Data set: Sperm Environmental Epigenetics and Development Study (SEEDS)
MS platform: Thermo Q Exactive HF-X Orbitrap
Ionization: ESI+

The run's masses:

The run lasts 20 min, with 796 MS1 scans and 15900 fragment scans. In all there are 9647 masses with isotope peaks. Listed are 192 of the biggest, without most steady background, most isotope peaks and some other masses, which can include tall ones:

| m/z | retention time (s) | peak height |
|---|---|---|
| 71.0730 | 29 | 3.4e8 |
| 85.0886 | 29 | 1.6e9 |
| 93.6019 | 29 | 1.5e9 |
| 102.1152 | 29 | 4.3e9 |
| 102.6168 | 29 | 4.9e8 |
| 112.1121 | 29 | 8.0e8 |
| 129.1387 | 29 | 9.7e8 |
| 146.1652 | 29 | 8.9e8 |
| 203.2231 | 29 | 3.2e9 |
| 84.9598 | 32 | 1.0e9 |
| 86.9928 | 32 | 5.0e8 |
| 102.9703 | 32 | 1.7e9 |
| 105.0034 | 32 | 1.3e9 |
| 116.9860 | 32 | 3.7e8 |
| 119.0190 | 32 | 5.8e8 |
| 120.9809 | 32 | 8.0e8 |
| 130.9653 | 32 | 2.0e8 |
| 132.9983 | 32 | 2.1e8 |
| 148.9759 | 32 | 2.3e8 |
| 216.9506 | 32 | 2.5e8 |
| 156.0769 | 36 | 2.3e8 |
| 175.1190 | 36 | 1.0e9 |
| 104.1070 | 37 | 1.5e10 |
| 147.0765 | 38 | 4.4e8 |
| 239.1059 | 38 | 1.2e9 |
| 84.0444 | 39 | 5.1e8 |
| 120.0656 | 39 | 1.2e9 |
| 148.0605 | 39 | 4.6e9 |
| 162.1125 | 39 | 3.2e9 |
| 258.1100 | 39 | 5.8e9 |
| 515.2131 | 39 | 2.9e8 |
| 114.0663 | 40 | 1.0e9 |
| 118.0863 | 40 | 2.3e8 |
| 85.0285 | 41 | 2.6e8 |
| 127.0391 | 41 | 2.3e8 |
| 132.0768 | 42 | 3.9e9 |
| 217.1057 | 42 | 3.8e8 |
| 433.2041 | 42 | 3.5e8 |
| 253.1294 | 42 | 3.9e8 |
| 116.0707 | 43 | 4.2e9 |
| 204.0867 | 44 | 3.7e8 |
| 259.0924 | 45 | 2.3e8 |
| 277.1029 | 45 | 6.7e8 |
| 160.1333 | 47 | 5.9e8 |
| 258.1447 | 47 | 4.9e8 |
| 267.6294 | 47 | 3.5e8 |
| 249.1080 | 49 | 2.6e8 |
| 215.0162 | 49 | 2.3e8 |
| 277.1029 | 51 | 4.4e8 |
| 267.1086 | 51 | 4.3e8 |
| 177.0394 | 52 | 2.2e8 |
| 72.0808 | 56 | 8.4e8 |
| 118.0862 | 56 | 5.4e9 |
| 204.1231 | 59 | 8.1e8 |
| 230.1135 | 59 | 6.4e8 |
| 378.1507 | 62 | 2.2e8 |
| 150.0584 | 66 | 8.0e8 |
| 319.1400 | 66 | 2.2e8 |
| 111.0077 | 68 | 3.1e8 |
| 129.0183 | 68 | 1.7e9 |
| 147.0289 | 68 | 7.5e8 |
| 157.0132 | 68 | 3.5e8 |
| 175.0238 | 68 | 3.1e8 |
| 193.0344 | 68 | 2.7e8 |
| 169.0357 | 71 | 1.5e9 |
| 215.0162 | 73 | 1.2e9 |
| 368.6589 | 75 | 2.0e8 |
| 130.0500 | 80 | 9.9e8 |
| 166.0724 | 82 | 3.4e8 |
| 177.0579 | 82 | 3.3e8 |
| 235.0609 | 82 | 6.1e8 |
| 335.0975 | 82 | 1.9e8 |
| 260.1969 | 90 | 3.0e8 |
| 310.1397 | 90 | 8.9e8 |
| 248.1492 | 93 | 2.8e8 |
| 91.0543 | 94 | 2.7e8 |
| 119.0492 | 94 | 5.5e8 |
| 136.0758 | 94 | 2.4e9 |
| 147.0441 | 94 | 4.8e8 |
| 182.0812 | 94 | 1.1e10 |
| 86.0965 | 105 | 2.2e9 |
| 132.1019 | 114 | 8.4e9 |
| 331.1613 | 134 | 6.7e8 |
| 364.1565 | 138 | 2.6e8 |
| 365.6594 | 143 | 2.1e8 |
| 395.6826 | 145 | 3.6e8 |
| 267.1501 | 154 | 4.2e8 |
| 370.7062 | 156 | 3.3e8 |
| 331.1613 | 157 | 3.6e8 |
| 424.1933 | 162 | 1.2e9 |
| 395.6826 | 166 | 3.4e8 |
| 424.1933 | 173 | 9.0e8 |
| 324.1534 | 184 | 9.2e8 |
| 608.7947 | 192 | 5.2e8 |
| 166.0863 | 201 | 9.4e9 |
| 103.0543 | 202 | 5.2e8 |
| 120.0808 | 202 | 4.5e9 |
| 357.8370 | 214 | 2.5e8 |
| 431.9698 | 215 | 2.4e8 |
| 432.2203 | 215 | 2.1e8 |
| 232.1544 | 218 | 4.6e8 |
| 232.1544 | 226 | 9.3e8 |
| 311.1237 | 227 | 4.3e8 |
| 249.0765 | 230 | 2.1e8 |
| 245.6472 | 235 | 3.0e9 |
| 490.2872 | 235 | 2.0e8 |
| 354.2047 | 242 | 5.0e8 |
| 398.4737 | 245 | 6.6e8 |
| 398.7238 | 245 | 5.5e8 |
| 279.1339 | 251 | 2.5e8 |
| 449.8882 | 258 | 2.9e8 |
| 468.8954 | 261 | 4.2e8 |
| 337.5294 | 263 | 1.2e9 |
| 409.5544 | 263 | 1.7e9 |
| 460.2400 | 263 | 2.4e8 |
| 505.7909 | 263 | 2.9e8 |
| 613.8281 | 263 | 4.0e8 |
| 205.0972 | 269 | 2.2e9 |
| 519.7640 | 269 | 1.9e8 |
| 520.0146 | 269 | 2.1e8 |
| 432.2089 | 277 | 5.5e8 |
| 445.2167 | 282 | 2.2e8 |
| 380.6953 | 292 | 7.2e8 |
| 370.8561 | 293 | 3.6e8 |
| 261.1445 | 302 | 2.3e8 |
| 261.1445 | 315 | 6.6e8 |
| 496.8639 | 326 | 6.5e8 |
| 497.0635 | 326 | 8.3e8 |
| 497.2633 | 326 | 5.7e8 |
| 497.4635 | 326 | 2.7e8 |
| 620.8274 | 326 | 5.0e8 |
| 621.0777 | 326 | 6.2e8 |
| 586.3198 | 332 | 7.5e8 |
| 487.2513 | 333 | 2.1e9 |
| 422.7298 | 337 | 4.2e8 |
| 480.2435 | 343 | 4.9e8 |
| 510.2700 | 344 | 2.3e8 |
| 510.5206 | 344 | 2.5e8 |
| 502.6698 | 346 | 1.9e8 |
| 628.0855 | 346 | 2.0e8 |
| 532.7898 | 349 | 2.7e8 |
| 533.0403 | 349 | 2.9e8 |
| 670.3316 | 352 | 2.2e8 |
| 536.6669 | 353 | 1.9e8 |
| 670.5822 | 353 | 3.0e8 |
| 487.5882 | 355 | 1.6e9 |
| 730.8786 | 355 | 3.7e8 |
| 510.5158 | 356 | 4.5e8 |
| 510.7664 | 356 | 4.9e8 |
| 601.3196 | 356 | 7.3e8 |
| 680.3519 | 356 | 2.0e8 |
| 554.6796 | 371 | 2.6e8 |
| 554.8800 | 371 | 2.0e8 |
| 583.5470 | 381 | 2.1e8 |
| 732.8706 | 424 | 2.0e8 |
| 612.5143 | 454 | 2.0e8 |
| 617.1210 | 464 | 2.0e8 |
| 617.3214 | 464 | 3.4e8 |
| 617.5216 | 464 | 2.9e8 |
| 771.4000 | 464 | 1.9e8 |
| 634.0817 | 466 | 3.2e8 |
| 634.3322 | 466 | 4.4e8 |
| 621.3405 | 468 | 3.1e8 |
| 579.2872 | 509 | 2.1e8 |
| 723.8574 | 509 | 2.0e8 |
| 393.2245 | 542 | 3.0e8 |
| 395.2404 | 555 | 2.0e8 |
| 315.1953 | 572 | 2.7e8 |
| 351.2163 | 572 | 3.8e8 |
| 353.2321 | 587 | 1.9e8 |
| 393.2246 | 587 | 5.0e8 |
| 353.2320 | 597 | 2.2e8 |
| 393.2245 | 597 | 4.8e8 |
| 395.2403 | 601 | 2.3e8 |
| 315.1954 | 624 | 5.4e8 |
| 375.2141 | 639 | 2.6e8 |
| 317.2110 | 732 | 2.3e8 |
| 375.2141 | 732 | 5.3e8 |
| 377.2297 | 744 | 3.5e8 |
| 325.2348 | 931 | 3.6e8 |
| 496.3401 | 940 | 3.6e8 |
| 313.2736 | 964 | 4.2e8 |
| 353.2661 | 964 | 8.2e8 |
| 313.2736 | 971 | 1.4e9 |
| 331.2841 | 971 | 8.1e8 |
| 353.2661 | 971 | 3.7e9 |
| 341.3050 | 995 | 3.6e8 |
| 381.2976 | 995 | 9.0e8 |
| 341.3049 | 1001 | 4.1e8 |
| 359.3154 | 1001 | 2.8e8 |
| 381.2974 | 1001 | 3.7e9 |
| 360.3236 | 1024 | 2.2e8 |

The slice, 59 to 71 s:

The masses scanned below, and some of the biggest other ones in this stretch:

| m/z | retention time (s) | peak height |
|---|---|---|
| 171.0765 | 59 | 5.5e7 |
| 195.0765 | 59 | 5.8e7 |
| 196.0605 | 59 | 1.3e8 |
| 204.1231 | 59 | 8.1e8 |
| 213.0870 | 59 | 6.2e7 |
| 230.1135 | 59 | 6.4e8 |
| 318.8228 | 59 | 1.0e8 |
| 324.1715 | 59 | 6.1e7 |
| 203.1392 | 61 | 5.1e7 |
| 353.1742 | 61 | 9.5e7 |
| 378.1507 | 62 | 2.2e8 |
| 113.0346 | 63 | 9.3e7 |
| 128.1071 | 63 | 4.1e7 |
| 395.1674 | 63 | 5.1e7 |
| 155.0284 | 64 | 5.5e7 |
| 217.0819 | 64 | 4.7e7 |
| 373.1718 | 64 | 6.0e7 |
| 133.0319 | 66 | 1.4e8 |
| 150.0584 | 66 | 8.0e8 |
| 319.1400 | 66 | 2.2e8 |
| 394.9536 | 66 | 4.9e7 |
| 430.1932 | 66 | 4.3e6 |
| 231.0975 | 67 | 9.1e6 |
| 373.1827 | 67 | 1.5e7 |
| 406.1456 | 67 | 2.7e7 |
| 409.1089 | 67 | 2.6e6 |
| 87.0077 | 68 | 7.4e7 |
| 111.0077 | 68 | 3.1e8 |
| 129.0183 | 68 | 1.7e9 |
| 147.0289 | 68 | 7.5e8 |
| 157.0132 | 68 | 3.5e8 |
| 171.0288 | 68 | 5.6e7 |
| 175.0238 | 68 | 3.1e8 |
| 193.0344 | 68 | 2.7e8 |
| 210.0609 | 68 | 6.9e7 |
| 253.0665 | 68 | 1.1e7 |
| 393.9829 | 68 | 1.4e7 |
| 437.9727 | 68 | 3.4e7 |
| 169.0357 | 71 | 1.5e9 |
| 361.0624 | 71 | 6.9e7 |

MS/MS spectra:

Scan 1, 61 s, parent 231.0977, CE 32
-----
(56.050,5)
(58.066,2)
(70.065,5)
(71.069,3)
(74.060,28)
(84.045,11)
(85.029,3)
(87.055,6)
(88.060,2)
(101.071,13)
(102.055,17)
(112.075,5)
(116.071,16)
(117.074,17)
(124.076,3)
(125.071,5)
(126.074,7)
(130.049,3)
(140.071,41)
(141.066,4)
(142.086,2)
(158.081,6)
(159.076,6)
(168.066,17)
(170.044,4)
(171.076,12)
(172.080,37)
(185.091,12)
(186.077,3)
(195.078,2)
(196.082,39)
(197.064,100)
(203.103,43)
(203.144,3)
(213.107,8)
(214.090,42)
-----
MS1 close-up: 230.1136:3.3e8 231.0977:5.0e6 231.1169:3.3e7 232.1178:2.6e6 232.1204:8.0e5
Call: Best ion formula, uncertain: C9H15N2O5+. The spectrum may be mixed.

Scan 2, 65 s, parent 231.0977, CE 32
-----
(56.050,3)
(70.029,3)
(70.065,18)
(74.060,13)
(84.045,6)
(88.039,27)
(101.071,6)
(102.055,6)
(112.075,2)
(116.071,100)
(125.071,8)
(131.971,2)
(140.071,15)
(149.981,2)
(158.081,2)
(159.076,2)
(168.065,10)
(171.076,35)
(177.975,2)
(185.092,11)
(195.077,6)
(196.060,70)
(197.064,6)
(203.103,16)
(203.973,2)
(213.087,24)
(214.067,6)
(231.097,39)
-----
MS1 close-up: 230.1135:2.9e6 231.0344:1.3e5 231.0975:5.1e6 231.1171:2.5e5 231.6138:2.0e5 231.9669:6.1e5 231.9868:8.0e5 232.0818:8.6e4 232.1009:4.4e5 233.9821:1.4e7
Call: The ion is C9H15N2O5+. Estimated probability 1.00.
Peak formulas, by exact mass: 231.097 = C9H15N2O5+ (precursor); 213.087 = C9H13N2O4+; 203.103 = C8H15N2O4+; 196.060 = C9H10NO4+; 195.077 = C9H11N2O3+; 185.092 = C8H13N2O3+; 171.076 = C7H11N2O3+; 168.065 = C8H10NO3+; 140.071 = C7H10NO2+; 125.071 = C6H9N2O+; 116.071 = C5H10NO2+; 102.055 = C4H8NO2+; 101.071 = C4H9N2O+; 88.039 = C3H6NO2+; 84.045 = C4H6NO+; 74.060 = C3H8NO+; 70.065 = C4H8N+

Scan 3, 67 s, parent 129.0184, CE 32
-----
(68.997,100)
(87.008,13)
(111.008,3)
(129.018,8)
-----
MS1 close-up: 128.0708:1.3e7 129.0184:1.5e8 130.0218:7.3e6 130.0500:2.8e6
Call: The ion is C5H5O4+. May be an in-source fragment. Estimated probability 0.99.
Peak formulas, by exact mass: 129.018 = C5H5O4+ (precursor); 87.008 = C3H3O3+; 68.997 = C3HO2+

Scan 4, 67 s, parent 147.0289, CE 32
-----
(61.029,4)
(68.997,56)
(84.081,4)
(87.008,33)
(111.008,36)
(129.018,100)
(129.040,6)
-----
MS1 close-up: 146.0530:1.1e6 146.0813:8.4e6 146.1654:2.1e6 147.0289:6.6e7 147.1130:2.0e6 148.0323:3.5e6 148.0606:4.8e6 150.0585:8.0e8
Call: The ion is C5H7O5+. May be an in-source fragment. Estimated probability 1.00.
Peak formulas, by exact mass: 129.018 = C5H5O4+; 111.008 = C5H3O3+; 87.008 = C3H3O3+; 68.997 = C3HO2+; 61.029 = C2H5O2+

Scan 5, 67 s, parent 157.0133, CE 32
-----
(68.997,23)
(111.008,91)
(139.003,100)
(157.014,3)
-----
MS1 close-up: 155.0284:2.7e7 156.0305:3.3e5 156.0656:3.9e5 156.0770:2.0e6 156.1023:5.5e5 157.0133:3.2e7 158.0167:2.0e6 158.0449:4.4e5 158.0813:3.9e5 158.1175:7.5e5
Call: The ion is C6H5O5+. May be an in-source fragment. Estimated probability 1.00.
Peak formulas, by exact mass: 157.014 = C6H5O5+ (precursor); 111.008 = C5H3O3+; 68.997 = C3HO2+

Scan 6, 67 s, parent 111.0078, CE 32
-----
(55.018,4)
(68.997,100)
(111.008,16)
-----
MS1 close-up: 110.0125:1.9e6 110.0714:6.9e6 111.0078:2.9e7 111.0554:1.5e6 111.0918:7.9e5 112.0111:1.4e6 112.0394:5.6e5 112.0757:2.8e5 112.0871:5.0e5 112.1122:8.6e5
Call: Appears at about the same time as scan 4, and together they fit one molecule, C5H6O5, as [M+H]+ there and [M+H-2H2O]+ here. So this ion is probably C5H3O3+.
Peak formulas, by exact mass: 111.008 = C5H3O3+ (precursor); 68.997 = C3HO2+; 55.018 = C3H3O+

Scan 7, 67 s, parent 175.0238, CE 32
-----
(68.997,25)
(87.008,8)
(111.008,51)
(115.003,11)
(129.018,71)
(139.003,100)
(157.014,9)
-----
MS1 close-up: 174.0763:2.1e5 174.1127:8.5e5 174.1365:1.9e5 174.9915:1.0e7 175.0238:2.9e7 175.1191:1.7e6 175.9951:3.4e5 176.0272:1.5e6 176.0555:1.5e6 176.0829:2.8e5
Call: The ion is C6H7O6+. May be an in-source fragment. Estimated probability 1.00.
Peak formulas, by exact mass: 157.014 = C6H5O5+; 129.018 = C5H5O4+; 115.003 = C4H3O4+; 111.008 = C5H3O3+; 87.008 = C3H3O3+; 68.997 = C3HO2+

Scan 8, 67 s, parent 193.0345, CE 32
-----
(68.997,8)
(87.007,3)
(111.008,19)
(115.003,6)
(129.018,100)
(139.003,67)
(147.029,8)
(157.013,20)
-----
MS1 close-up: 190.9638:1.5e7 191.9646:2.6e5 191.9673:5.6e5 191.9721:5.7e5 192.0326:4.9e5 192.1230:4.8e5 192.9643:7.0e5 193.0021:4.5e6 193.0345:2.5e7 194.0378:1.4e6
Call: Neutral formula C6H8O7 ([M+H]+); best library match Citric acid, SMILES O=C(O)CC(O)(CC(=O)O)C(=O)O.
Peak formulas, by exact mass: 157.013 = C6H5O5+; 147.029 = C5H7O5+; 129.018 = C5H5O4+; 115.003 = C4H3O4+; 111.008 = C5H3O3+; 87.007 = C3H3O3+; 68.997 = C3HO2+

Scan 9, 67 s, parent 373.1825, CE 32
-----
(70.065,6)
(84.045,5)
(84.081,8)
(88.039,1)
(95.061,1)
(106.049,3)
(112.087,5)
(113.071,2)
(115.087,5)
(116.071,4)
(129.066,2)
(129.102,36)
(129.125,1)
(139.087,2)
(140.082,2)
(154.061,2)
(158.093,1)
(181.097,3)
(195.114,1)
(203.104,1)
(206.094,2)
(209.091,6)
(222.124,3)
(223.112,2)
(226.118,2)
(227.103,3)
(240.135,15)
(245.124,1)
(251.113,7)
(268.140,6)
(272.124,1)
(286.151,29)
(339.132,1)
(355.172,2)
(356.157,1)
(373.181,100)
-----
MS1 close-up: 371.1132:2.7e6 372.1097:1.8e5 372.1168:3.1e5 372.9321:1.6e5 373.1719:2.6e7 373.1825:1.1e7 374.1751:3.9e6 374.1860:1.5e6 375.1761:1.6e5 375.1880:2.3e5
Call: Best ion formula, uncertain: C14H25N6O6+. Estimated probability 0.63. The spectrum may be mixed.
Peak formulas, by exact mass: 373.181 = C14H25N6O6+ (precursor); 355.172 = C14H23N6O5+; 286.151 = C11H20N5O4+; 268.140 = C11H18N5O3+; 251.113 = C11H15N4O3+; 240.135 = C11H18N3O3+; 222.124 = C11H16N3O2+; 209.091 = C8H11N5O2+•; 181.097 = C9H13N2O2+; 154.061 = C6H8N3O2+; 140.082 = C6H10N3O+; 139.087 = C7H11N2O+; 129.102 = C6H13N2O+; 129.066 = C5H9N2O2+; 116.071 = C5H10NO2+; 115.087 = C5H11N2O+; 113.071 = C5H9N2O+; 112.087 = C5H10N3+; 106.049 = C3H8NO3+; 84.081 = C5H10N+; 84.045 = C4H6NO+; 70.065 = C4H8N+

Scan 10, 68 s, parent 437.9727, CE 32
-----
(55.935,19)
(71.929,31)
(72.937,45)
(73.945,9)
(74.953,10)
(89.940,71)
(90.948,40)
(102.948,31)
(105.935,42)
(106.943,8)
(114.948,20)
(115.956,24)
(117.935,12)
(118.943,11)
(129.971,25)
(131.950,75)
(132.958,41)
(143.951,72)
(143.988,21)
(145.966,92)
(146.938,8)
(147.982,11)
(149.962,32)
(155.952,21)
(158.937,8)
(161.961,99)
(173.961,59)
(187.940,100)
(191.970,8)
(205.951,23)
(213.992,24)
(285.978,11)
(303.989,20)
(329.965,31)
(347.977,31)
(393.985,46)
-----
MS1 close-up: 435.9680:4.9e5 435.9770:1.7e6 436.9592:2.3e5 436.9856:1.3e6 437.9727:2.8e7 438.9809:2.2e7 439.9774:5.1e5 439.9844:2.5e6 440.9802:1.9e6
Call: Reads as inorganic or metal-containing ion. Estimated probability 0.80.

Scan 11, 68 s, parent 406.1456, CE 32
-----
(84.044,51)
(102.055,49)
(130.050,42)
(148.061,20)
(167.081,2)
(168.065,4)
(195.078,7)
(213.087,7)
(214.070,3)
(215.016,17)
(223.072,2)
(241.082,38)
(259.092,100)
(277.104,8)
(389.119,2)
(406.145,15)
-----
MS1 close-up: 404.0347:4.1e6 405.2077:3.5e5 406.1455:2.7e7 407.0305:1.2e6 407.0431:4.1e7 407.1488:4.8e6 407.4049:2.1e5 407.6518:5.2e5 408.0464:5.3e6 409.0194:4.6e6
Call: [M+H]+ of C15H23N3O10; a weak lead is H-Glu-Glu-Glu-OH, NC(CCC(=O)O)C(=O)NC(CCC(=O)O)C(=O)NC(CCC(=O)O)C(=O)O or something close to it. Estimated probability 0.69.
Peak formulas, by exact mass: 406.145 = C15H24N3O10+ (precursor); 277.104 = C10H17N2O7+; 259.092 = C10H15N2O6+; 241.082 = C10H13N2O5+; 213.087 = C9H13N2O4+; 148.061 = C5H10NO4+; 130.050 = C5H8NO3+; 102.055 = C4H8NO2+; 84.044 = C4H6NO+

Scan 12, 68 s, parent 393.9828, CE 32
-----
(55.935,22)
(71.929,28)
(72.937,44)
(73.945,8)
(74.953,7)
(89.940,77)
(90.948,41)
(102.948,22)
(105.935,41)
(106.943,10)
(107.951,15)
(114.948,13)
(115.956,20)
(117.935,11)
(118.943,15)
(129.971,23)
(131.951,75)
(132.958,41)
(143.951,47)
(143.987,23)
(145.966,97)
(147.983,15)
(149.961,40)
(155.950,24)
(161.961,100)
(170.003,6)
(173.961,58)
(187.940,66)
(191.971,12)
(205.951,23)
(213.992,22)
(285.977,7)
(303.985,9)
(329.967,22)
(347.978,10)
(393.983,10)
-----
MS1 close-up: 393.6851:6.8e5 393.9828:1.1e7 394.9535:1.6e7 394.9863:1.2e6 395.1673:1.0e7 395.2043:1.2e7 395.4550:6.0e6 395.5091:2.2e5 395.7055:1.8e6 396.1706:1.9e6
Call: Reads as inorganic or metal-containing ion. Estimated probability 0.80.

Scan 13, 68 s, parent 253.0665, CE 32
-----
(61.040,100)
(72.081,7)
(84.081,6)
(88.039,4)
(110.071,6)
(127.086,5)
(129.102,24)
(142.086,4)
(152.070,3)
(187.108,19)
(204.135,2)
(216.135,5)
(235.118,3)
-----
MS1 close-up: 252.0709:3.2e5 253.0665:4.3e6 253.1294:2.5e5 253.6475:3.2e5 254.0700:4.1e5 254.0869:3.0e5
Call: Likely formula C8H14N2O5S ([M+H]+, ion C8H15N2O5S+). The selected precursor is its M+2 isotope peak. Estimated probability 0.84.

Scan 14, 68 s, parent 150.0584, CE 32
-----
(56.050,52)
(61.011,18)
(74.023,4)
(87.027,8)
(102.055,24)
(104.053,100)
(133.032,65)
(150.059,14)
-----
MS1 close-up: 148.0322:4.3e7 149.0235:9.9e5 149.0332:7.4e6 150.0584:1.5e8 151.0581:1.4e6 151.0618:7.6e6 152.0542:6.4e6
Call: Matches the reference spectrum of Methionine. Formula C5H11NO2S, ion [M+H]+, structure CSCCC(N)C(=O)O.
Peak formulas, by exact mass: 150.059 = C5H12NO2S+ (precursor); 133.032 = C5H9O2S+; 104.053 = C4H10NS+; 102.055 = C4H8NO2+; 87.027 = C4H7S+; 74.023 = C2H4NO2+; 61.011 = C2H5S+; 56.050 = C3H6N+

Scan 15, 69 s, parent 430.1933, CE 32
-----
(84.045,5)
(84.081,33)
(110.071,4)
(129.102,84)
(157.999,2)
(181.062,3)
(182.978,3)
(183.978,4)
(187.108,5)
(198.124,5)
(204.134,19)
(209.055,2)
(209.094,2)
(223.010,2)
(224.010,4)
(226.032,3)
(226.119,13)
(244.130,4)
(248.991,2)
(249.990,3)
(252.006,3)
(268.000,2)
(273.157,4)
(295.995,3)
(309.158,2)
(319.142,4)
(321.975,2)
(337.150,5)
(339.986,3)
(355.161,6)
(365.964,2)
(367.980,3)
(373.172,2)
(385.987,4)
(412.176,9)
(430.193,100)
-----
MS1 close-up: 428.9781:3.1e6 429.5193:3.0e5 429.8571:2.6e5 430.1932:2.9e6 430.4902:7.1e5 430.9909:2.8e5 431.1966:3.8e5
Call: Best ion formula, uncertain: C17H28N5O8+. Estimated probability 0.89.
Candidates for C17H29N5O9 [M+H-H2O]+, with the chance of each: NCCCCC(NC(=O)C(CC(=O)O)NC(=O)C(N)CCC(=O)O)C(=O)NCC(=O)O (in silico): 15%; other: 85%
Peak formulas, by exact mass: 430.193 = C17H28N5O8+ (precursor); 355.161 = C15H23N4O6+; 337.150 = C15H21N4O5+; 273.157 = C11H21N4O4+; 226.119 = C10H16N3O3+; 204.134 = C8H18N3O3+; 198.124 = C9H16N3O2+; 187.108 = C8H15N2O3+; 181.062 = C8H9N2O3+; 129.102 = C6H13N2O+; 110.071 = C5H8N3+; 84.081 = C5H10N+; 84.045 = C4H6NO+

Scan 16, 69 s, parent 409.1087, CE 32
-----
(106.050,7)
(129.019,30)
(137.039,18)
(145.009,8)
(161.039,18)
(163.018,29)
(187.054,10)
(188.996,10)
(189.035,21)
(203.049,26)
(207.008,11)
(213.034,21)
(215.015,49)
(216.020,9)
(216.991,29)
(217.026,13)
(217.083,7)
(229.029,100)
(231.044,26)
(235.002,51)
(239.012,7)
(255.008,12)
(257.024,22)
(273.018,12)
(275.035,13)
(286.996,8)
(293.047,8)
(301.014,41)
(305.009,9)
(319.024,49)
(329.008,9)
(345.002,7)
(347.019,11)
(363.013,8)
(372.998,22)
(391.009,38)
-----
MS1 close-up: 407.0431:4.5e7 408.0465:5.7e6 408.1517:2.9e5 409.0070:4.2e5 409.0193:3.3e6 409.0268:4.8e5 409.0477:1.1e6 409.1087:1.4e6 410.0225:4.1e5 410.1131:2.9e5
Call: By mass alone: 129.019 C5H5O4+, 106.050 C3H8NO3+. The spectrum may be mixed.

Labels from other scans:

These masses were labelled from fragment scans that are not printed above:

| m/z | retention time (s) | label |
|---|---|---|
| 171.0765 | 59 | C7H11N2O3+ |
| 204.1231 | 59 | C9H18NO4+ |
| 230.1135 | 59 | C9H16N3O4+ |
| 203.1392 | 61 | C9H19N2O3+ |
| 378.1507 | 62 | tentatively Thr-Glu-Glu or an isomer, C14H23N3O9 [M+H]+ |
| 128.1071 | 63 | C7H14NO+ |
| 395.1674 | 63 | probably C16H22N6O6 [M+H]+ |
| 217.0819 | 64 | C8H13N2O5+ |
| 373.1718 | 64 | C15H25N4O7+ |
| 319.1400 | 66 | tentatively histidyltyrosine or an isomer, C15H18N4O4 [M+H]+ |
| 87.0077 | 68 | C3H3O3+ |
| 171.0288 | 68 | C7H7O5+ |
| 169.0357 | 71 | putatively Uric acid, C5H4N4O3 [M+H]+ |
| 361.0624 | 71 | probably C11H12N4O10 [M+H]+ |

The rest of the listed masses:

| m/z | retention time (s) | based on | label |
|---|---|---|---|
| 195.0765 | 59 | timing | probably [M+H-H2O]+ of the molecule that gives 230.1135 (C9H12N2O4) |
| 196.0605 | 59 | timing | probably [M+H-NH3]+ of the molecule that gives 230.1135 (C9H12N2O4) |
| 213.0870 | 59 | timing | probably [M+H]+ of the molecule that gives 230.1135 (C9H12N2O4) |
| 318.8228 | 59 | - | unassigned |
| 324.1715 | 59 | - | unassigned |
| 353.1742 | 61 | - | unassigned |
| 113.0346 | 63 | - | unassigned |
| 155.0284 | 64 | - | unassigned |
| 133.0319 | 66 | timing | probably [M+H-NH3]+ of the molecule that gives 150.0584 (putatively Methionine) |
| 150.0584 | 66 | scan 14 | putatively Methionine, C5H11NO2S [M+H]+ |
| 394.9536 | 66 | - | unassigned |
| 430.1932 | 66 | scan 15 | tentatively C17H28N5O8+ |
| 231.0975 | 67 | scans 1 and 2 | tentatively C9H15N2O5+ (the spectrum may be mixed) |
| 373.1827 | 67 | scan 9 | tentatively C14H25N6O6+ (the spectrum may be mixed) |
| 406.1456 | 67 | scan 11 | tentatively H-Glu-Glu-Glu-OH or an isomer, C15H23N3O10 [M+H]+ |
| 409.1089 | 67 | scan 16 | unassigned |
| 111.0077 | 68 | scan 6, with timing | C5H3O3+, probably an in-source fragment of the molecule that gives 193.0344 (putatively Citric acid) |
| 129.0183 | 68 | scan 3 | C5H5O4+ |
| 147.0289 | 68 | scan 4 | C5H7O5+ |
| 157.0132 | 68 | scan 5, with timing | probably [M+H-2H2O]+ of the molecule that gives 193.0344 (putatively Citric acid) |
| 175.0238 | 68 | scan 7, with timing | probably [M+H-H2O]+ of the molecule that gives 193.0344 (putatively Citric acid) |
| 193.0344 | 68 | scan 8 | putatively Citric acid, C6H8O7 [M+H]+ |
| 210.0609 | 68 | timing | probably [M+NH4]+ of the molecule that gives 193.0344 (putatively Citric acid) |
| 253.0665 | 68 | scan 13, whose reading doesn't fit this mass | unassigned |
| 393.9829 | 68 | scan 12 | probably an inorganic or metal-containing ion |
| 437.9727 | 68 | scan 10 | probably an inorganic or metal-containing ion |

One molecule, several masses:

- At 59 s, 4 masses probably come from one molecule, C9H12N2O4: 230.1135 [M+NH4]+, 213.0870 [M+H]+, 195.0765 [M+H-H2O]+ and 196.0605 [M+H-NH3]+.
- At 66 s, 2 masses probably come from one molecule, putatively Methionine (C5H11NO2S): 150.0584 [M+H]+ and 133.0319 [M+H-NH3]+.
- At 68 s, 5 masses probably come from one molecule, putatively Citric acid (C6H8O7): 193.0344 [M+H]+, 210.0609 [M+NH4]+, 175.0238 [M+H-H2O]+, 157.0132 [M+H-2H2O]+ and 111.0077 fragment.